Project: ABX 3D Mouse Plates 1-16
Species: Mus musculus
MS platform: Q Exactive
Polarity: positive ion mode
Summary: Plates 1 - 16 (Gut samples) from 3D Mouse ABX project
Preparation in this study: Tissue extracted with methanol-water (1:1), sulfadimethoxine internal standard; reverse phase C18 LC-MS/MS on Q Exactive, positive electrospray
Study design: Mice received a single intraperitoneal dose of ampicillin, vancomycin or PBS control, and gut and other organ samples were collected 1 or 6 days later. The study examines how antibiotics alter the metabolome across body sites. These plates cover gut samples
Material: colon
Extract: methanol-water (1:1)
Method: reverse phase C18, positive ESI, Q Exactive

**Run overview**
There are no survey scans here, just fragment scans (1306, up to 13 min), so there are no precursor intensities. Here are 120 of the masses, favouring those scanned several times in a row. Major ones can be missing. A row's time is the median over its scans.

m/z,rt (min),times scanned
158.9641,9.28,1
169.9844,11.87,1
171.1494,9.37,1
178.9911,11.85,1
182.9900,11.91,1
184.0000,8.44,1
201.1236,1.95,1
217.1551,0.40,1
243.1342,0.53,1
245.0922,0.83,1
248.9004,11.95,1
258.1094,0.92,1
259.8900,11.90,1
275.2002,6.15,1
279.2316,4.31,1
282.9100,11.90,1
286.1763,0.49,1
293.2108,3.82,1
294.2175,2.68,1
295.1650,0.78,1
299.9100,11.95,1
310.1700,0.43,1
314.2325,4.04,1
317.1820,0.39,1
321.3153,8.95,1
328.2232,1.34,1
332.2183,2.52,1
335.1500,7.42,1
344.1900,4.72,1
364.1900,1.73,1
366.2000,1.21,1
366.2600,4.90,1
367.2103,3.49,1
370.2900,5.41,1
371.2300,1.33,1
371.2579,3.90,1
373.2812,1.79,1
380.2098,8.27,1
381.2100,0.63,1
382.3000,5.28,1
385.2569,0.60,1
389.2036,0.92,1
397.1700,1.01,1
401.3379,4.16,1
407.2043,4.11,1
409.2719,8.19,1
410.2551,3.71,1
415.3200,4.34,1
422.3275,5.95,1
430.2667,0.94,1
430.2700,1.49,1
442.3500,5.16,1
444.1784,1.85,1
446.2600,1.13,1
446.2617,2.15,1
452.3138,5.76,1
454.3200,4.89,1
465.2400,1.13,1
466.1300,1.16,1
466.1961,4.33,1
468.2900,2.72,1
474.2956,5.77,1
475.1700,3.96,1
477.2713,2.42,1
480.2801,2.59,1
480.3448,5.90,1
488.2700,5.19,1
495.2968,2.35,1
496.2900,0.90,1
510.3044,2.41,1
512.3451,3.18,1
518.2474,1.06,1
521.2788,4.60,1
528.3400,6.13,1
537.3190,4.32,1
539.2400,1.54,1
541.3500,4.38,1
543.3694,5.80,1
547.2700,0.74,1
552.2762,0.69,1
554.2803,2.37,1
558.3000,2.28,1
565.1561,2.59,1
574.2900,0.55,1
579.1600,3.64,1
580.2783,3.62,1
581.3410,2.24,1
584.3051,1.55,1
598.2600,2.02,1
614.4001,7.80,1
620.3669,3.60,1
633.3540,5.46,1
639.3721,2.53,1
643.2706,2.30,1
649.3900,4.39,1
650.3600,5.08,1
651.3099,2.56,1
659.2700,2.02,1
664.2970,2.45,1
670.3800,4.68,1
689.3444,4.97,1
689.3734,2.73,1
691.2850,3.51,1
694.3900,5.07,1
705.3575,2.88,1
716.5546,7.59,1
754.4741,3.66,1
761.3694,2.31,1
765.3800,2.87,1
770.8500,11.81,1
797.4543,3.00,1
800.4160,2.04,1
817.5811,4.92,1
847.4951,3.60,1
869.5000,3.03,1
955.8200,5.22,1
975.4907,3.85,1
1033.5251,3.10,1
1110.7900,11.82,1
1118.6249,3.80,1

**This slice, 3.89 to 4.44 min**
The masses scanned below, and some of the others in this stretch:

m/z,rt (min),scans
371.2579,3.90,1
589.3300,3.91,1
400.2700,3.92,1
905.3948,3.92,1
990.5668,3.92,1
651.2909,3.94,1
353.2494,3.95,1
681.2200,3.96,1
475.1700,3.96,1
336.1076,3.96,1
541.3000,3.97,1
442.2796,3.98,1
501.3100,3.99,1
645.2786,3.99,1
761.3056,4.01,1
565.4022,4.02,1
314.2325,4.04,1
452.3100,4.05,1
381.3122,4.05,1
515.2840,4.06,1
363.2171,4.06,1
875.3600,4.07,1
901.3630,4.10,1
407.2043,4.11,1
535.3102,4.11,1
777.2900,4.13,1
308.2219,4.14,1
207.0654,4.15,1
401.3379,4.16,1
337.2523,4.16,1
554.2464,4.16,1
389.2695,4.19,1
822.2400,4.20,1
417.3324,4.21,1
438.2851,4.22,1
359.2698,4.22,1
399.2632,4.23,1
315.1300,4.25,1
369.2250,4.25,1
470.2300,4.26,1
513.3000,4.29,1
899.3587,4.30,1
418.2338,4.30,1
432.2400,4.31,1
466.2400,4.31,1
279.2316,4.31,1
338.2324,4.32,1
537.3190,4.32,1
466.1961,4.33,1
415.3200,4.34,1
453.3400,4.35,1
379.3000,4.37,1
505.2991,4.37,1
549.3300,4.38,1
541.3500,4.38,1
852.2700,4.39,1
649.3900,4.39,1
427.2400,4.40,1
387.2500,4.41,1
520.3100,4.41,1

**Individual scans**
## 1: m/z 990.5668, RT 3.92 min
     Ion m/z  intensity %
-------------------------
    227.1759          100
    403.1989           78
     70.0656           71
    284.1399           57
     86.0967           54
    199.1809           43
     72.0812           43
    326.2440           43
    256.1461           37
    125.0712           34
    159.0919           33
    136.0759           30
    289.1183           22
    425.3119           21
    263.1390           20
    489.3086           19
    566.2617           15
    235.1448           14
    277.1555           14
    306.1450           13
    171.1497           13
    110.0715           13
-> Ion C51H76N9O11+, likely [M+H]+ of C51H75N9O11; structure open. Confidence 0.93. Likely class: Polypeptides.
Fragment ions:
  326.2440 = C17H32N3O3+
  306.1450 = C15H20N3O4+
  289.1183 = C15H17N2O4+
  284.1399 = C16H18N3O2+
  277.1555 = C15H21N2O3+
  263.1390 = C14H19N2O3+
  235.1448 = C13H19N2O2+
  227.1759 = C12H23N2O2+
  199.1809 = C11H23N2O+
  171.1497 = C9H19N2O+
  159.0919 = C10H11N2+
  136.0759 = C8H10NO+
  125.0712 = C6H9N2O+
  110.0715 = C5H8N3+
  86.0967 = C5H12N+
  72.0812 = C4H10N+
  70.0656 = C4H8N+

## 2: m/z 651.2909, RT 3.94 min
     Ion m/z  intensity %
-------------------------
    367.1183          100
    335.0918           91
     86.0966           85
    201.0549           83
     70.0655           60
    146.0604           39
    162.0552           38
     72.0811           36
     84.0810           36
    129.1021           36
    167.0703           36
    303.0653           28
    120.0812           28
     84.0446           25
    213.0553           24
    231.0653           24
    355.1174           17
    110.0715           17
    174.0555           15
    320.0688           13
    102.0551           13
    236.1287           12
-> Ion formula probably C35H43N2O10+. Confidence 0.76.
Fragment ions:
  367.1183 = C21H19O6+
  355.1174 = C20H19O6+
  335.0918 = C20H15O5+
  320.0688 = C19H12O5+•
  303.0653 = C19H11O4+
  236.1287 = C13H18NO3+
  231.0653 = C13H11O4+
  213.0553 = C13H9O3+
  201.0549 = C12H9O3+
  174.0555 = C10H8NO2+
  167.0703 = C9H11O3+
  162.0552 = C9H8NO2+
  146.0604 = C9H8NO+
  102.0551 = C4H8NO2+
  86.0966 = C5H12N+
  84.0810 = C5H10N+
  84.0446 = C4H6NO+
  72.0811 = C4H10N+
  70.0655 = C4H8N+

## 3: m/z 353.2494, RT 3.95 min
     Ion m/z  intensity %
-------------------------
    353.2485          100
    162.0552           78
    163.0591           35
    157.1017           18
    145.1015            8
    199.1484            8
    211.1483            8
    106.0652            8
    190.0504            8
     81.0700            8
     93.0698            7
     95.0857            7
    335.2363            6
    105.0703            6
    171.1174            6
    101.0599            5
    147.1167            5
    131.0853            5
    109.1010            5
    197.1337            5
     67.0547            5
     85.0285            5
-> Ion formula probably C24H33O2+. This scan alone may not settle the call.

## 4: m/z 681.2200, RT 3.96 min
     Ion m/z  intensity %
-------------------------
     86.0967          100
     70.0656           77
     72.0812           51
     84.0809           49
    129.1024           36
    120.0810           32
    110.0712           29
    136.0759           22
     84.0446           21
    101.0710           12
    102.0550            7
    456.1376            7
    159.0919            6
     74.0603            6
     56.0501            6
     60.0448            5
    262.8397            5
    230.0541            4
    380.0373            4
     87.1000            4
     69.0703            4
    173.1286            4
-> By mass alone: 159.0919 C10H11N2+, 110.0712 C5H8N3+, 102.0550 C4H8NO2+, 101.0710 C4H9N2O+, 86.0967 C5H12N+, 84.0809 C5H10N+, 84.0446 C4H6NO+, 74.0603 C3H8NO+, 72.0812 C4H10N+, 70.0656 C4H8N+, 56.0501 C3H6N+. Often a marker: 110.0712 (histidine immonium), 86.0967 (leucine or isoleucine immonium), 84.0809 (lysine or pipecolate immonium); isomers are possible.

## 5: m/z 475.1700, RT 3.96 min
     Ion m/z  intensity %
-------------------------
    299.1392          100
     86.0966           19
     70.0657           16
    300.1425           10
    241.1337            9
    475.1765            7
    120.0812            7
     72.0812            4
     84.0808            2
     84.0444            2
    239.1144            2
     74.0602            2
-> Losses from the precursor: C6H8O6 to 299.1392. By mass alone: 86.0966 C5H12N+, 70.0657 C4H8N+. Often a marker: 86.0966 (leucine or isoleucine immonium), 70.0657 (proline immonium); isomers are possible. Ranked ion formulas (unconfirmed): C23H27N2O9+, score 0.13.

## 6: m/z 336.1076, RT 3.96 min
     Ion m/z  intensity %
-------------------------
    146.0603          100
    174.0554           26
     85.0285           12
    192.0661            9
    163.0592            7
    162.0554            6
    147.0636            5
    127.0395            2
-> Composition C16H18NO7+; not identified further. Confidence 1.00.
Chance of each structure for C16H19NO8 [M+H-H2O]+:
  8% 2-oxindole-3-acetyl-glucose, O=C(CC1C(=O)Nc2ccccc21)OC1OC(CO)C(O)C(O)C1O
  5% O=C(CC1C(=O)Nc2ccccc21)OCC1OC(O)C(O)C(O)C1O (in silico)
  87% not listed
Fragment ions:
  192.0661 = C10H10NO3+
  174.0554 = C10H8NO2+
  162.0554 = C9H8NO2+
  146.0603 = C9H8NO+
  85.0285 = C4H5O2+

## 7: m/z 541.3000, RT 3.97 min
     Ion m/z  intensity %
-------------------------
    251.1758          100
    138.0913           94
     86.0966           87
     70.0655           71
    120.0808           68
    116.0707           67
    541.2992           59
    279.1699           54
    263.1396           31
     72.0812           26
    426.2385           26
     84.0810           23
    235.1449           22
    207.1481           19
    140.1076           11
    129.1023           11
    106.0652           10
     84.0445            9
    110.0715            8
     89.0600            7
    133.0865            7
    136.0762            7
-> By mass alone: 140.1076 C8H14NO+, 136.0762 C8H10NO+, 133.0865 C6H13O3+, 116.0707 C5H10NO2+, 110.0715 C5H8N3+, 106.0652 C7H8N+, 89.0600 C4H9O2+, 86.0966 C5H12N+, 84.0810 C5H10N+, 84.0445 C4H6NO+, 72.0812 C4H10N+, 70.0655 C4H8N+. Often a marker: 86.0966 (leucine or isoleucine immonium), 84.0810 (lysine or pipecolate immonium), 70.0655 (proline immonium); isomers are possible.

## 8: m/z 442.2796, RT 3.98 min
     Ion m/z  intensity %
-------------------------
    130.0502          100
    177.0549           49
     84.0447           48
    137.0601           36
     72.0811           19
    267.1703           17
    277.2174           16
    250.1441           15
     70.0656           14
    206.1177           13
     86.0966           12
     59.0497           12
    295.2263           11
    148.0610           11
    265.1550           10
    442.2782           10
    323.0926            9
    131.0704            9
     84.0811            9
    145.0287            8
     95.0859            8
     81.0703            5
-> Ion formula probably C23H40NO7+. This spectrum alone may not be enough to confirm it. Confidence 0.58.
Fragment ions:
  442.2782 = C23H40NO7+ precursor
  295.2263 = C18H31O3+
  277.2174 = C18H29O2+
  250.1441 = C14H20NO3+
  206.1177 = C12H16NO2+
  177.0549 = C10H9O3+
  145.0287 = C9H5O2+
  137.0601 = C8H9O2+
  131.0704 = C6H11O3+
  95.0859 = C7H11+
  81.0703 = C6H9+
  59.0497 = C3H7O+

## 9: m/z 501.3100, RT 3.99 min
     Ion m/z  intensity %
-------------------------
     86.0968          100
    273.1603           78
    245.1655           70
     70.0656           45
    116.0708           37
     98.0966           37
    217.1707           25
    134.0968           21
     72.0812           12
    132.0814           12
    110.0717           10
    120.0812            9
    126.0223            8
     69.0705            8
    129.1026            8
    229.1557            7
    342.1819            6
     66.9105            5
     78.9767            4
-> By mass alone: 134.0968 C9H12N+, 132.0814 C9H10N+, 116.0708 C5H10NO2+, 98.0966 C6H12N+, 86.0968 C5H12N+, 72.0812 C4H10N+, 70.0656 C4H8N+, 69.0705 C5H9+. Often a marker: 86.0968 (leucine or isoleucine immonium), 70.0656 (proline immonium); isomers are possible.

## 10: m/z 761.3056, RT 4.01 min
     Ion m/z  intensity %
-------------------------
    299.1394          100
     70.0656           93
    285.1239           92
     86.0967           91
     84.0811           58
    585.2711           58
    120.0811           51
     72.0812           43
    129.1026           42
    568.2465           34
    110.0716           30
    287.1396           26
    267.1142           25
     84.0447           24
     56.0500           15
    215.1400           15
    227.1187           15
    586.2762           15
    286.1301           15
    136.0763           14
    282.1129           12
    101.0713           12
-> Tentatively C=CC1=C(C)C(=CC2=NC(Cc3[nH]c(C=C4NC(=O)C(C)=C4C=C)c(C)c3CCC(=O)OC3OC(C(=O)O)C(O)C(O)C3O)C(CCC(=O)O)=C2C)NC1=O or a related isomer (C39H44N4O12, [M+H]+). Confidence 0.50.
Chance of each structure for C39H44N4O12 [M+H]+:
  24% C=CC1=C(C)C(=CC2=NC(Cc3[nH]c(C=C4NC(=O)C(C)=C4C=C)c(C)c3CCC(=O)OC3OC(C(=O)O)C(O)C(O)C3O)C(CCC(=O)O)=C2C)NC1=O
  21% Bilirubin glucuronide, C=CC1=C(C)C(=Cc2[nH]c(Cc3[nH]c(C=C4NC(=O)C(C)=C4C=C)c(C)c3CCC(=O)O)c(CCC(=O)OC3OC(C(=O)O)C(O)C(O)C3O)c2C)NC1=O
  4% C=CC1=C(C)C(=Cc2[nH]c(Cc3[nH]c(C=C4NC(=O)C(C)=C4C=C)c(C)c3CCC(=O)OC3C(O)C(O)OC(C(=O)O)C3O)c(CCC(=O)O)c2C)NC1=O
  4% C=CC1=C(C)C(=Cc2[nH]c(Cc3[nH]c(C=C4NC(=O)C(C)=C4C=C)c(C)c3CCC(=O)O)c(CCC(=O)OC3C(O)C(O)OC(C(=O)O)C3O)c2C)NC1=O
  47% not listed
Fragment ions:
  299.1394 = C17H19N2O3+
  287.1396 = C16H19N2O3+
  285.1239 = C16H17N2O3+
  282.1129 = C17H16NO3+
  267.1142 = C16H15N2O2+
  227.1187 = C14H15N2O+
  215.1400 = C10H19N2O3+
  136.0763 = C8H10NO+
  110.0716 = C5H8N3+
  101.0713 = C4H9N2O+
  86.0967 = C5H12N+
  84.0811 = C5H10N+
  84.0447 = C4H6NO+
  72.0812 = C4H10N+
  70.0656 = C4H8N+
  56.0500 = C3H6N+

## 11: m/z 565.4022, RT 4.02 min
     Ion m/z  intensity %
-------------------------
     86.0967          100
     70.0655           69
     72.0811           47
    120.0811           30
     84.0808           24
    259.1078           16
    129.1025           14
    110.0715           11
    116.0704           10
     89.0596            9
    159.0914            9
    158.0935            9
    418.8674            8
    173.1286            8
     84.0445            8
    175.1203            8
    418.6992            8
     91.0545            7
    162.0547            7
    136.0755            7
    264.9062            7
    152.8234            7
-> By mass alone: 159.0914 C10H11N2+, 116.0704 C5H10NO2+, 110.0715 C5H8N3+, 91.0545 C7H7+, 89.0596 C4H9O2+, 86.0967 C5H12N+, 84.0808 C5H10N+, 84.0445 C4H6NO+, 72.0811 C4H10N+, 70.0655 C4H8N+. Often a marker: 86.0967 (leucine or isoleucine immonium), 84.0808 (lysine or pipecolate immonium), 70.0655 (proline immonium); isomers are possible.

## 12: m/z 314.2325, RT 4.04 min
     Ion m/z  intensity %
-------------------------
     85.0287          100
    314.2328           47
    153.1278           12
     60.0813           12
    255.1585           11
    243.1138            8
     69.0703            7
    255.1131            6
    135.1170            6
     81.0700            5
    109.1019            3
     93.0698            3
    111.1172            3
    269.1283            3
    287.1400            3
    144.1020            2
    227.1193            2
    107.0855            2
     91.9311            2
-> Lipid: CAR 10:1 (C17H31NO4, [M+H]+).
Fragment ions:
  314.2328 = C17H32NO4+ precursor
  255.1585 = C14H23O4+
  153.1278 = C10H17O+
  135.1170 = C10H15+
  85.0287 = C4H5O2+
  81.0700 = C6H9+
  69.0703 = C5H9+
  60.0813 = C3H10N+

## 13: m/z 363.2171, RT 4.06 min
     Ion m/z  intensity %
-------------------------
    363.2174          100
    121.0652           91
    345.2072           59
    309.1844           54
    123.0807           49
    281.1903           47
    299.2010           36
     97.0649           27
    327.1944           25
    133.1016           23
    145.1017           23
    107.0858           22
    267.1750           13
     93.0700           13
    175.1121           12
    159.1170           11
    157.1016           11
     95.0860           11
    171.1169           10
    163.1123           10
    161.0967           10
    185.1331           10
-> Composition C21H31O5+; not identified further. Confidence 1.00. Likely class: Steroids and steroid derivatives.
Fragment ions:
  363.2174 = C21H31O5+ precursor
  345.2072 = C21H29O4+
  309.1844 = C21H25O2+
  299.2010 = C20H27O2+
  281.1903 = C20H25O+
  267.1750 = C19H23O+
  185.1331 = C14H17+
  175.1121 = C12H15O+
  171.1169 = C13H15+
  163.1123 = C11H15O+
  161.0967 = C11H13O+
  159.1170 = C12H15+
  157.1016 = C12H13+
  145.1017 = C11H13+
  133.1016 = C10H13+
  123.0807 = C8H11O+
  121.0652 = C8H9O+
  107.0858 = C8H11+
  97.0649 = C6H9O+
  95.0860 = C7H11+
  93.0700 = C7H9+

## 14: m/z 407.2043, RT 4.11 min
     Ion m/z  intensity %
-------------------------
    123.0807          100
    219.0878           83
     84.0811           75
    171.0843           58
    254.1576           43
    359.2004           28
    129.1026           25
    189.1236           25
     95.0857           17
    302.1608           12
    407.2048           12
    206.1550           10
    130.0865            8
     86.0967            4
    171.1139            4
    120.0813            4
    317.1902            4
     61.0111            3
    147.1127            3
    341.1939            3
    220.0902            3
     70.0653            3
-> Ion C18H35N2O4S2+, likely [M+H]+ of C18H34N2O4S2; structure open. Confidence 0.93. Likely class: Carboxylic acids and derivatives.
Chance of each structure for C18H34N2O4S2 [M+H]+:
  12% CSCCC(CCCCC(=O)NCCCCC(NC(C)=O)C(=O)O)SC (in silico)
  88% not listed
Fragment ions:
  407.2048 = C18H35N2O4S2+ precursor
  359.2004 = C17H31N2O4S+
  302.1608 = C15H28NOS2+
  254.1576 = C14H24NOS+
  219.0878 = C10H19OS2+
  206.1550 = C13H20NO+
  189.1236 = C8H17N2O3+
  171.0843 = C9H15OS+
  130.0865 = C6H12NO2+
  123.0807 = C8H11O+
  95.0857 = C7H11+
  86.0967 = C5H12N+
  84.0811 = C5H10N+

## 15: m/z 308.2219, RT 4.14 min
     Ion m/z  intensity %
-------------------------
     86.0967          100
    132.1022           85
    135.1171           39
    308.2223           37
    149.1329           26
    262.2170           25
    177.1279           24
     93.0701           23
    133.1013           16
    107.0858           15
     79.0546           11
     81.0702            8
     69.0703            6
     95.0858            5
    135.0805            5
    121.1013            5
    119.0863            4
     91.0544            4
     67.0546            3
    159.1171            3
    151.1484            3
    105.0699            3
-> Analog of FA 10:2 amide of leucine; mass difference +26.0157, +C2H2. Likely C18H29NO3, observed as [M+H]+. Probably C2H2 more (two carbons and a double bond); the site is not known. The link is tentative.
Fragment ions:
  308.2223 = C18H30NO3+ precursor
  262.2170 = C17H28NO+
  177.1279 = C12H17O+
  159.1171 = C12H15+
  149.1329 = C11H17+
  135.1171 = C10H15+
  133.1013 = C10H13+
  132.1022 = C6H14NO2+
  121.1013 = C9H13+
  119.0863 = C9H11+
  107.0858 = C8H11+
  105.0699 = C8H9+
  95.0858 = C7H11+
  93.0701 = C7H9+
  91.0544 = C7H7+
  86.0967 = C5H12N+
  81.0702 = C6H9+
  79.0546 = C6H7+
  69.0703 = C5H9+
  67.0546 = C5H7+

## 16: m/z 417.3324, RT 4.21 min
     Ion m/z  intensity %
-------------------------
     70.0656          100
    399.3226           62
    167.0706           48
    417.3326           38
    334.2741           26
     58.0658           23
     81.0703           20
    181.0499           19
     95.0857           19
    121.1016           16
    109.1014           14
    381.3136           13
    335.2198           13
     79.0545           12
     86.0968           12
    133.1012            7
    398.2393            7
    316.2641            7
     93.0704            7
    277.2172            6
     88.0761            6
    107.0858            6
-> Best formula C22H44N2O5 as [M+H]+; not identified further.
Fragment ions:
  417.3326 = C22H45N2O5+ precursor
  399.3226 = C22H43N2O4+
  381.3136 = C22H41N2O3+
  334.2741 = C21H36NO2+
  316.2641 = C21H34NO+
  181.0499 = C9H9O4+
  167.0706 = C9H11O3+
  133.1012 = C10H13+
  121.1016 = C9H13+
  109.1014 = C8H13+
  107.0858 = C8H11+
  95.0857 = C7H11+
  93.0704 = C7H9+
  88.0761 = C4H10NO+
  86.0968 = C5H12N+
  81.0703 = C6H9+
  79.0545 = C6H7+
  70.0656 = C4H8N+
  58.0658 = C3H8N+

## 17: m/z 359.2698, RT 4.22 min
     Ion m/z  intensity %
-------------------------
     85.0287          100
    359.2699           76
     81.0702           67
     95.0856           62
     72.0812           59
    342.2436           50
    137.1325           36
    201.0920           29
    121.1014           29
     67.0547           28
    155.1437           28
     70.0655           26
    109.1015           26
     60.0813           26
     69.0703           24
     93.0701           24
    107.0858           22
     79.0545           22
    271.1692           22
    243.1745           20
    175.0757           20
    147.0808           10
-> Composition C22H35N2O2+; not identified further. Confidence 0.98.
Fragment ions:
  359.2699 = C22H35N2O2+ precursor
  342.2436 = C22H32NO2+
  271.1692 = C18H23O2+
  243.1745 = C17H23O+
  201.0920 = C13H13O2+
  175.0757 = C11H11O2+
  155.1437 = C10H19O+
  147.0808 = C10H11O+
  137.1325 = C10H17+
  121.1014 = C9H13+
  109.1015 = C8H13+
  107.0858 = C8H11+
  95.0856 = C7H11+
  93.0701 = C7H9+
  85.0287 = C4H5O2+
  81.0702 = C6H9+
  79.0545 = C6H7+
  72.0812 = C4H10N+
  70.0655 = C4H8N+
  69.0703 = C5H9+
  67.0547 = C5H7+
  60.0813 = C3H10N+

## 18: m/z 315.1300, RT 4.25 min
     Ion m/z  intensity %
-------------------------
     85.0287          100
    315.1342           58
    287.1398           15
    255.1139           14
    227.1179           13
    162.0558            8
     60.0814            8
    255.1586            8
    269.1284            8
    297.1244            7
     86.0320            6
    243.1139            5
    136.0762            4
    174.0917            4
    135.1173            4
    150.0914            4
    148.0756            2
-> By mass alone: 85.0287 C4H5O2+, 60.0814 C3H10N+. Often a marker: 85.0287 (the acylcarnitine marker); isomers are possible.

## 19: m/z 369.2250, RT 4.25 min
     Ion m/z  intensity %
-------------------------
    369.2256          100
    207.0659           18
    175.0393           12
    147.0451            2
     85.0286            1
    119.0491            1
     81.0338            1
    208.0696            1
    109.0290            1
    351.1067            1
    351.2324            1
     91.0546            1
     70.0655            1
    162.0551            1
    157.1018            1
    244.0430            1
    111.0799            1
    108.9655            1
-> By mass alone: 85.0286 C4H5O2+, 81.0338 C5H5O+.

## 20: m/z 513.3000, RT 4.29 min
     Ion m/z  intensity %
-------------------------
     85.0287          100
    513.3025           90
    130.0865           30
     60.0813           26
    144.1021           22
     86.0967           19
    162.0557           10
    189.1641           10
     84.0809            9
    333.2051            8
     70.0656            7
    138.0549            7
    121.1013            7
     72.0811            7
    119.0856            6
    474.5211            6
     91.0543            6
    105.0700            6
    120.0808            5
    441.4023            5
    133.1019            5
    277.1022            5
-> By mass alone: 133.1019 C10H13+, 130.0865 C6H12NO2+, 121.1013 C9H13+, 119.0856 C9H11+, 105.0700 C8H9+, 91.0543 C7H7+, 86.0967 C5H12N+, 85.0287 C4H5O2+, 84.0809 C5H10N+, 72.0811 C4H10N+, 70.0656 C4H8N+, 60.0813 C3H10N+. Often a marker: 86.0967 (leucine or isoleucine immonium), 85.0287 (the acylcarnitine marker); isomers are possible. Ranked ion formulas (unconfirmed): C26H45N2O6S+, score 0.37.

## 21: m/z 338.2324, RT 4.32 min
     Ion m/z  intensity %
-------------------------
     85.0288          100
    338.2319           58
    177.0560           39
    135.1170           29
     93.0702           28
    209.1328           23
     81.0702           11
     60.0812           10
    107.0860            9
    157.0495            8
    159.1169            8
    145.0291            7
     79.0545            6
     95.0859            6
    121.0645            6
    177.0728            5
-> Composition C19H32NO4+; not identified further. Confidence 1.00.
Fragment ions:
  338.2319 = C19H32NO4+ precursor
  209.1328 = C16H17+
  159.1169 = C12H15+
  157.0495 = C7H9O4+
  145.0291 = C9H5O2+
  135.1170 = C10H15+
  121.0645 = C8H9O+
  107.0860 = C8H11+
  95.0859 = C7H11+
  93.0702 = C7H9+
  85.0288 = C4H5O2+
  81.0702 = C6H9+
  79.0545 = C6H7+
  60.0812 = C3H10N+

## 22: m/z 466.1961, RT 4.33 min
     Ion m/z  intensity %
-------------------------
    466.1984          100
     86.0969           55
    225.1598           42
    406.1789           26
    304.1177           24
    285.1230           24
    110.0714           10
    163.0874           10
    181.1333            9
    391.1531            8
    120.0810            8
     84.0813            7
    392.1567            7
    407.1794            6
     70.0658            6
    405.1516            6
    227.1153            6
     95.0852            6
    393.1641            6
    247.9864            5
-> By mass alone: 110.0714 C5H8N3+, 95.0852 C7H11+, 86.0969 C5H12N+, 84.0813 C5H10N+, 70.0658 C4H8N+. Often a marker: 110.0714 (histidine immonium), 86.0969 (leucine or isoleucine immonium); isomers are possible.

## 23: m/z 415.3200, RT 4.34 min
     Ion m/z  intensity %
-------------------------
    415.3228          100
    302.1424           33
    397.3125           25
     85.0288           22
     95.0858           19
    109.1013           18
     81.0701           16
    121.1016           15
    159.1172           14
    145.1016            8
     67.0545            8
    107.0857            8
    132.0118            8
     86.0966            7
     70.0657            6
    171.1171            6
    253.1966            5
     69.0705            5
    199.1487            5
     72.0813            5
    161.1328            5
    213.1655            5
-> By mass alone: 171.1171 C13H15+, 161.1328 C12H17+, 159.1172 C12H15+, 145.1016 C11H13+, 121.1016 C9H13+, 109.1013 C8H13+, 107.0857 C8H11+, 95.0858 C7H11+, 86.0966 C5H12N+, 85.0288 C4H5O2+, 81.0701 C6H9+, 72.0813 C4H10N+, 70.0657 C4H8N+, 69.0705 C5H9+, 67.0545 C5H7+. Often a marker: 86.0966 (leucine or isoleucine immonium), 70.0657 (proline immonium); isomers are possible.

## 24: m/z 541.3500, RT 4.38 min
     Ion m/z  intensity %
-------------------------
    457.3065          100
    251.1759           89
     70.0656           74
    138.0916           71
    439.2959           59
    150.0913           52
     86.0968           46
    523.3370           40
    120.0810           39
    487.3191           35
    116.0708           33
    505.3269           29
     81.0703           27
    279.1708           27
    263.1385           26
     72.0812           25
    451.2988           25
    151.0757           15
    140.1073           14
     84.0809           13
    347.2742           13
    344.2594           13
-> Losses from the precursor: 3 H2O to 487.3191. Ranked ion formulas (unconfirmed): C28H49N2O8+, score 0.58. The first would be C28H48N2O8 as [M+H]+. If C28H49N2O8+: assigned ions: 523.3370 C28H47N2O7+, 505.3269 C28H45N2O6+, 487.3191 C28H43N2O5+, 457.3065 C27H41N2O4+, 451.2988 C28H39N2O3+, 439.2959 C27H39N2O3+, 347.2742 C26H35+, 344.2594 C22H34NO2+, 279.1708 C15H23N2O3+, 263.1385 C14H19N2O3+, 251.1759 C14H23N2O2+, 151.0757 C9H11O2+, 150.0913 C9H12NO+, 140.1073 C8H14NO+, 138.0916 C8H12NO+, 116.0708 C5H10NO2+, 86.0968 C5H12N+, 84.0809 C5H10N+, 81.0703 C6H9+, 72.0812 C4H10N+, 70.0656 C4H8N+.

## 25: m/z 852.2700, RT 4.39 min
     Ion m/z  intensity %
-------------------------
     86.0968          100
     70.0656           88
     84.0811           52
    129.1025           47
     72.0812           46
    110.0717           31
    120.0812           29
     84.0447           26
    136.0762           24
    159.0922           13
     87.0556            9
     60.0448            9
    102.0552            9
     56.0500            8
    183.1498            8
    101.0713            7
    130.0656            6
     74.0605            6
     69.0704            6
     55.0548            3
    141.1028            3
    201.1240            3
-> By mass alone: 159.0922 C10H11N2+, 136.0762 C8H10NO+, 130.0656 C9H8N+, 102.0552 C4H8NO2+, 101.0713 C4H9N2O+, 87.0556 C3H7N2O+, 86.0968 C5H12N+, 84.0811 C5H10N+, 84.0447 C4H6NO+, 74.0605 C3H8NO+, 72.0812 C4H10N+, 70.0656 C4H8N+, 69.0704 C5H9+, 60.0448 C2H6NO+, 56.0500 C3H6N+. Often a marker: 136.0762 (tyrosine immonium), 86.0968 (leucine or isoleucine immonium), 84.0811 (lysine or pipecolate immonium); isomers are possible.

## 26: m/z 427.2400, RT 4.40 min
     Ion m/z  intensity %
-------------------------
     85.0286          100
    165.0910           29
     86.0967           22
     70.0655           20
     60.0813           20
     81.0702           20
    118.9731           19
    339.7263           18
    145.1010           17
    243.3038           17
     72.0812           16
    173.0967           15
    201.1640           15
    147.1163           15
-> By mass alone: 145.1010 C11H13+, 86.0967 C5H12N+, 85.0286 C4H5O2+, 81.0702 C6H9+, 72.0812 C4H10N+, 70.0655 C4H8N+, 60.0813 C3H10N+. Often a marker: 86.0967 (leucine or isoleucine immonium), 85.0286 (the acylcarnitine marker), 70.0655 (proline immonium); isomers are possible.

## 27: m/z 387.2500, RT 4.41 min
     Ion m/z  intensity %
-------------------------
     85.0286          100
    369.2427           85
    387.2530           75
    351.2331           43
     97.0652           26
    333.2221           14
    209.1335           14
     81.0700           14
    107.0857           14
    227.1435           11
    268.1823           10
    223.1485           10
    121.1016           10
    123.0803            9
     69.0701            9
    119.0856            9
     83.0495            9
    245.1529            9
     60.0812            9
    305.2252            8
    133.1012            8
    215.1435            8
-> Ion C22H36NaO4+, likely [M+Na]+ of C22H36O4; structure open. This scan alone may not settle the call. Confidence 0.79.
Chance of each structure for C22H36O4 [M+Na]+:
  35% Ciprostene (calcium salt), CCCCCC(O)C=CC1C(O)CC2(C)CC(=CCCCC(=O)O)CC12
  5% CCCCCC(O)C=CC1C2CC(C)(CO2)C1CC=CCCCC(=O)O
  3% Premacrophorintriol-II, CC(=CCC12OC1C(O)C(C)=CC2O)CCC=C(C)CCCC(C)(C)O
  57% not listed
Fragment ions:
  387.2530 = C22H36NaO4+ precursor
  369.2427 = C22H34NaO3+
  268.1823 = C19H24O+•
  215.1435 = C15H19O+
  209.1335 = C16H17+
  133.1012 = C10H13+
  123.0803 = C8H11O+
  121.1016 = C9H13+
  119.0856 = C9H11+
  107.0857 = C8H11+
  97.0652 = C6H9O+
  85.0286 = C4H5O2+
  83.0495 = C5H7O+
  81.0700 = C6H9+
  69.0701 = C5H9+

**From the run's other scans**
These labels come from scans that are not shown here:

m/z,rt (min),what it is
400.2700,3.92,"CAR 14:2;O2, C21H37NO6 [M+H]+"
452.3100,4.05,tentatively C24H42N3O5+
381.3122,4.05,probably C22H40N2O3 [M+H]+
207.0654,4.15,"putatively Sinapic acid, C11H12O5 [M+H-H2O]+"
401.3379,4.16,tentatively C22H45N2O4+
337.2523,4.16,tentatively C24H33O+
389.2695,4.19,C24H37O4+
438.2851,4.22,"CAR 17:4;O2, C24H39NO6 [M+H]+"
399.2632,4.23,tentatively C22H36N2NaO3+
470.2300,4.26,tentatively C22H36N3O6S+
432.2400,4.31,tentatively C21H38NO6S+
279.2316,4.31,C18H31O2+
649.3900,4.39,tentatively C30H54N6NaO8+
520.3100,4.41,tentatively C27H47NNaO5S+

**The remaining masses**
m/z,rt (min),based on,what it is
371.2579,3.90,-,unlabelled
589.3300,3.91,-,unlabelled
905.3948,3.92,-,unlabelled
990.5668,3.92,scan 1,probably C51H75N9O11 [M+H]+
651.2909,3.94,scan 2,tentatively C35H43N2O10+
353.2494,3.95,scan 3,tentatively C24H33O2+
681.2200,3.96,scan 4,unlabelled
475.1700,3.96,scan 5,unlabelled
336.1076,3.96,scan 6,C16H18NO7+
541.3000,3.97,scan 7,unlabelled
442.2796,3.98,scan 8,tentatively C23H40NO7+
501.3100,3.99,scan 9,unlabelled
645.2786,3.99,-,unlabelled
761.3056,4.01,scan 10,"tentatively C=CC1=C(C)C(=CC2=NC(Cc3[nH]c(C=C4NC(=O)C(C)=C4C=C)c(C)c3CCC(=O)OC3OC(C(=O)O)C(O)C(O)C3O)C(CCC(=O)O)=C2C)NC1=O or an isomer, C39H44N4O12 [M+H]+"
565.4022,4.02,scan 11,unlabelled
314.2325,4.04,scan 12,"CAR 10:1, C17H31NO4 [M+H]+"
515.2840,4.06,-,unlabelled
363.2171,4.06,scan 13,C21H31O5+
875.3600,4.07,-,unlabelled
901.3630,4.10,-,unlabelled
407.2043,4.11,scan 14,probably C18H34N2O4S2 [M+H]+
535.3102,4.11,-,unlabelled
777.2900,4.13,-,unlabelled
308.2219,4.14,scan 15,probably C18H29NO3 [M+H]+
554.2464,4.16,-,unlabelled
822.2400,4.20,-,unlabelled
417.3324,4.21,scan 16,probably C22H44N2O5 [M+H]+
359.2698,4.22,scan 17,C22H35N2O2+
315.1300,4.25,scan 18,unlabelled
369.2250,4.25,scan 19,unlabelled
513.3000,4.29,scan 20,unlabelled
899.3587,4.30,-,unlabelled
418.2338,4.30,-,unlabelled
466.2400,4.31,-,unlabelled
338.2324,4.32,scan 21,C19H32NO4+
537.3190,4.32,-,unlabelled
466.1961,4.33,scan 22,unlabelled
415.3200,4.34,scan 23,unlabelled
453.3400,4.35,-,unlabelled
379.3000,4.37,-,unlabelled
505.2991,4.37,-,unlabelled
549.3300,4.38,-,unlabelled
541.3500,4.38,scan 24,unlabelled
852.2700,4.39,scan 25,unlabelled
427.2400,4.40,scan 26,unlabelled
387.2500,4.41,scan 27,probably C22H36O4 [M+Na]+